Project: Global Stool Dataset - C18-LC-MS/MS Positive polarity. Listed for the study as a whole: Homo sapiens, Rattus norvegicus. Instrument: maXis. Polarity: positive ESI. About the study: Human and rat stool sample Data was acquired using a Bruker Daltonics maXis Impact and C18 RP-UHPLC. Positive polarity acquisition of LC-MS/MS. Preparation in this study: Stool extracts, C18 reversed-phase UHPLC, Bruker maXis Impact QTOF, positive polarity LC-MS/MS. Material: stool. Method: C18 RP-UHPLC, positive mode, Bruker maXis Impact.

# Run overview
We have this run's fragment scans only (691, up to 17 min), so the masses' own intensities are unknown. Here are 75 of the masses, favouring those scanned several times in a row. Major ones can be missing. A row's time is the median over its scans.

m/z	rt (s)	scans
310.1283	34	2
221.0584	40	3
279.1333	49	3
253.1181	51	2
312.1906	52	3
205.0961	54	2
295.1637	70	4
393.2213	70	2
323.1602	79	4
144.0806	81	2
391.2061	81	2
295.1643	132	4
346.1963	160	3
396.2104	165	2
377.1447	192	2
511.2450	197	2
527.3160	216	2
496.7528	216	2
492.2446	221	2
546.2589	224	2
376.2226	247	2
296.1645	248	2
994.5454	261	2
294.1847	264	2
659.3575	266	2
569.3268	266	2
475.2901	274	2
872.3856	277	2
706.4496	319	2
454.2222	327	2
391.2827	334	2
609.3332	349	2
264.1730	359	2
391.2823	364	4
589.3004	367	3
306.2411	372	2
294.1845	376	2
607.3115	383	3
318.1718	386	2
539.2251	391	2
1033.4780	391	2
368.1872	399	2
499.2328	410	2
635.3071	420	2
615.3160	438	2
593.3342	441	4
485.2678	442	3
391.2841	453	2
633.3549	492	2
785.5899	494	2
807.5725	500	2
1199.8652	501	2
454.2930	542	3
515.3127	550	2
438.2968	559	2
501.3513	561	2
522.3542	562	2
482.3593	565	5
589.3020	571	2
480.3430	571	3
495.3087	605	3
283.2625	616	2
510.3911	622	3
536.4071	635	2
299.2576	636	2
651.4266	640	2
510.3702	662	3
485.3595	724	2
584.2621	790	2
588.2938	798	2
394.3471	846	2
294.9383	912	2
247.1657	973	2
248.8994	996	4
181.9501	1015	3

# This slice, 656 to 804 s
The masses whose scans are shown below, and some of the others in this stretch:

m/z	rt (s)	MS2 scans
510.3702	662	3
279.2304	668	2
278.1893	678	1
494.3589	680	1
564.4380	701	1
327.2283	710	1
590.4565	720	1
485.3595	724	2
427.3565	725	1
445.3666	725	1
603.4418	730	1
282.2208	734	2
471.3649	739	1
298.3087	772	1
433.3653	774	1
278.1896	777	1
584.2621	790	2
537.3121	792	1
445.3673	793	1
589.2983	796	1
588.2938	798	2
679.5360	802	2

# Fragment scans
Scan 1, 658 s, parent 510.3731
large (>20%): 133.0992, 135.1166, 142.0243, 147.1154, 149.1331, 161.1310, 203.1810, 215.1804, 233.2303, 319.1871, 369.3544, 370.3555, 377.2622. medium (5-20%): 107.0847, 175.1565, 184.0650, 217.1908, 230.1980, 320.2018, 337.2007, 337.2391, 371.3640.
Tentative composition C29H53NO4P+. This scan alone may not settle the call.

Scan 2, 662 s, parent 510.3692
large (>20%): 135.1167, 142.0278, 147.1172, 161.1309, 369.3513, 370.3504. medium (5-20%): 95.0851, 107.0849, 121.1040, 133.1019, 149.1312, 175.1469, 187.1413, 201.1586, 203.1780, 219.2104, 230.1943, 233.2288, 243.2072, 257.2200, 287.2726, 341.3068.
[M+H]+ of C29H52NO4P; best candidate, uncertain: CC(C)CCCC(C)C1CCC2C3CC=C4CC(OP(=O)(O)OCCN)CCC4(C)C3CCC12C. Class: Steroids and steroid derivatives.
Structure candidates for C29H52NO4P [M+H]+, most likely first:
CC(C)CCCC(C)C1CCC2C3CC=C4CC(OP(=O)(O)OCCN)CCC4(C)C3CCC12C, p=0.53
CC(C)CCCC(C)C1CCC2C3CC=C4CC(NCCOP(=O)(O)O)CCC4(C)C3CCC12C (in silico), p=0.04
none of these, p=0.43
Annotated peaks:
95.0851 C7H11+
107.0849 C8H11+
135.1167 C10H15+
147.1172 C11H15+
149.1312 C11H17+
161.1309 C12H17+
175.1469 C13H19+
203.1780 C15H23+
219.2104 C16H27+
287.2726 C21H35+
341.3068 C24H39N+•
369.3513 C27H45+

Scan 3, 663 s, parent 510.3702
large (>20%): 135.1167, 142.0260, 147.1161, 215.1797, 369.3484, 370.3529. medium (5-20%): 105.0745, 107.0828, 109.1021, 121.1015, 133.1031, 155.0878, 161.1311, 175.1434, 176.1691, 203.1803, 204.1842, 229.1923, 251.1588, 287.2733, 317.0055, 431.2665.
[M+H]+ of C29H52NO4P; best candidate, uncertain: CC(C)CCCC(C)C1CCC2C3CC=C4CC(OP(=O)(O)OCCN)CCC4(C)C3CCC12C. Class: Steroids and steroid derivatives.
Structure candidates for C29H52NO4P [M+H]+, most likely first:
CC(C)CCCC(C)C1CCC2C3CC=C4CC(OP(=O)(O)OCCN)CCC4(C)C3CCC12C, p=0.54
CC(C)CCCC(C)C1CCC2C3CC=C4CC(NCCOP(=O)(O)O)CCC4(C)C3CCC12C (in silico), p=0.04
none of these, p=0.42
Annotated peaks:
121.1015 C9H13+
135.1167 C10H15+
142.0260 C2H9NO4P+
147.1161 C11H15+
161.1311 C12H17+
215.1797 C16H23+
287.2733 C21H35+
369.3484 C27H45+

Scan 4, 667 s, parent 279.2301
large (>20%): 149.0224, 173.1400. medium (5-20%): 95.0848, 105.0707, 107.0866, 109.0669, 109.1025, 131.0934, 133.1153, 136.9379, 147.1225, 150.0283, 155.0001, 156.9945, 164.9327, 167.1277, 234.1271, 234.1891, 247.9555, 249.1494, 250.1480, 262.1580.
Ion formula C18H31O2+; adduct and structure open. This scan alone may not settle the call. Much of the strong signal is not assigned to this ion.

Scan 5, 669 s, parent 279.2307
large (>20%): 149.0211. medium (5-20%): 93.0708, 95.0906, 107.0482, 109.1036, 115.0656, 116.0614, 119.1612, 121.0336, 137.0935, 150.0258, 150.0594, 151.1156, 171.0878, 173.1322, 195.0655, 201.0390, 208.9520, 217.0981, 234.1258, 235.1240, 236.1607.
Tentative composition C18H31O2+. Much of the strong signal is not assigned to this ion.

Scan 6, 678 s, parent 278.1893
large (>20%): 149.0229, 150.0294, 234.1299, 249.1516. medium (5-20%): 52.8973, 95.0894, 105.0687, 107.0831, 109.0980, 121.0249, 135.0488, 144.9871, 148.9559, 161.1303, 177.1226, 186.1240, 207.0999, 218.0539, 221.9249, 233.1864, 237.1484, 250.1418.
Tentative composition C20H24N+. This scan alone may not settle the call. Much of the strong signal is not assigned to this ion.

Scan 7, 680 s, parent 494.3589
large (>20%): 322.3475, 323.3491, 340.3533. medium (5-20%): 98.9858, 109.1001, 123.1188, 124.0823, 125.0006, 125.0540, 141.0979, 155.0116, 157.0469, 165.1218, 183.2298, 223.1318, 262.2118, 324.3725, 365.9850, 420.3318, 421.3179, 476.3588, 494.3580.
Tentative composition C25H53NO6P+.
Annotated peaks:
109.1001 C8H13+
223.1318 C13H19O3+
322.3475 C22H44N+
494.3580 precursor

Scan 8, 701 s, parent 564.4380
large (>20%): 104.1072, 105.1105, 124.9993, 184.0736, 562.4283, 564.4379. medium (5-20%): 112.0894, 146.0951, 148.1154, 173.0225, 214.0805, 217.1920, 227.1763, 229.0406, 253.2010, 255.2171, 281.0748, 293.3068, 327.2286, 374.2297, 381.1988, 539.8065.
Tentatively the lipid LPC O-22:1 (C30H62NO6P, [M+H]+).

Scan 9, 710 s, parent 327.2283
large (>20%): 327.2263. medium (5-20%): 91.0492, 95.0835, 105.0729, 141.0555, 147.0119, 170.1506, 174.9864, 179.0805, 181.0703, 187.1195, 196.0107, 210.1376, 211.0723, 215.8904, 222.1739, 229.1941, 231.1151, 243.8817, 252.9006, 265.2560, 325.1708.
Tentative composition C20H32NaO2+. This scan alone may not settle the call. Much of the strong signal is not assigned to this ion.

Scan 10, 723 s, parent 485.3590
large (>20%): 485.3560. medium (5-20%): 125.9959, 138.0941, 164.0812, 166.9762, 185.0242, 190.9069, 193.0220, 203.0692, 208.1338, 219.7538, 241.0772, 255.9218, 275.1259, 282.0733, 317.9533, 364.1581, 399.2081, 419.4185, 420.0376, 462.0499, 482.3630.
Tentative composition C29H50NaO4+. This ion alone may not settle the call. Much of the strong signal is not assigned to this ion.

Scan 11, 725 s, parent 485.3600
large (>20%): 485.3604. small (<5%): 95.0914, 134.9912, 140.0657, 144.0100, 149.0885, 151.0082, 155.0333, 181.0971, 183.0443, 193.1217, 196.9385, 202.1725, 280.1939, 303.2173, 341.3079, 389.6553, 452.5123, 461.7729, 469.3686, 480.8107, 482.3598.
Tentative composition C29H50NaO4+. This ion alone may not settle the call.

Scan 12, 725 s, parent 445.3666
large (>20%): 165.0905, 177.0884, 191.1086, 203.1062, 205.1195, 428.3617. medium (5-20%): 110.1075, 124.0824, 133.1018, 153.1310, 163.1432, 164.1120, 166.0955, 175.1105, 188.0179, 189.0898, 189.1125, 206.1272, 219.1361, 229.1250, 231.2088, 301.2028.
Tentative composition C29H49O3+. Much of the strong signal is not assigned to this ion.

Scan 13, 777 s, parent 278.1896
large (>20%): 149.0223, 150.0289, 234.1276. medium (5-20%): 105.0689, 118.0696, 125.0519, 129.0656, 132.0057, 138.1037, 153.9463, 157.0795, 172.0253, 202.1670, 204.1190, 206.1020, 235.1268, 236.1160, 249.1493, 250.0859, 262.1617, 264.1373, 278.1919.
Tentative composition C20H24N+. This scan alone may not settle the call. Much of the strong signal is not assigned to this ion.

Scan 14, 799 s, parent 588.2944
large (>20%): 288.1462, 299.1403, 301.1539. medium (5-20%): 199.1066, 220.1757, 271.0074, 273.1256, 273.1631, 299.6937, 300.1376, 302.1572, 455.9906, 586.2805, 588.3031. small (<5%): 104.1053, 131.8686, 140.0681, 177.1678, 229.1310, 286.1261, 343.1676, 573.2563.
No annotation.

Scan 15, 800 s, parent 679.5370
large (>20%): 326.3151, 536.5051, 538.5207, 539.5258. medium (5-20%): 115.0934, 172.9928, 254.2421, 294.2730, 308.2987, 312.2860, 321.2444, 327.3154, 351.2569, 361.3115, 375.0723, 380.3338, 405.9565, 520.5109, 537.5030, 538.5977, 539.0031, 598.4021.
Tentatively the lipid PE-Cer 34:0;O3 (C36H75N2O7P, [M+H]+).

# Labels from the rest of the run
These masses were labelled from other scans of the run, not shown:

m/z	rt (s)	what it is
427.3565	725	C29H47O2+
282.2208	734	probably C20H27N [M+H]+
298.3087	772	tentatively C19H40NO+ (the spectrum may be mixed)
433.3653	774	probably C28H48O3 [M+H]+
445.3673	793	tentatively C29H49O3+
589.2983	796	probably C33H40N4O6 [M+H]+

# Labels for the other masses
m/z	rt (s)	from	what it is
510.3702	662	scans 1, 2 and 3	tentatively CC(C)CCCC(C)C1CCC2C3CC=C4CC(OP(=O)(O)OCCN)CCC4(C)C3CCC12C, C29H52NO4P [M+H]+
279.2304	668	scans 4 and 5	probably C18H31O2+ (the spectrum may be mixed)
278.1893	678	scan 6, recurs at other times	tentatively C20H24N+ (the spectrum may be mixed) (perhaps background, or a peak's tail)
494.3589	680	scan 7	tentatively C25H53NO6P+
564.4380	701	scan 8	tentatively LPC O-22:1, C30H62NO6P [M+H]+
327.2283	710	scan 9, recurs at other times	tentatively C20H32NaO2+ (the spectrum may be mixed) (perhaps background, or a peak's tail)
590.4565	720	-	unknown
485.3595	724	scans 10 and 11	tentatively C29H50NaO4+ (the spectrum may be mixed)
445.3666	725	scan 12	tentatively C29H49O3+ (the spectrum may be mixed)
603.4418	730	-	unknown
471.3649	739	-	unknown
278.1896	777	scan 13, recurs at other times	tentatively C20H24N+ (the spectrum may be mixed) (perhaps background, or a peak's tail)
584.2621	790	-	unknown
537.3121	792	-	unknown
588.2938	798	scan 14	unknown
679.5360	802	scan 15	tentatively PE-Cer 34:0;O3, C36H75N2O7P [M+H]+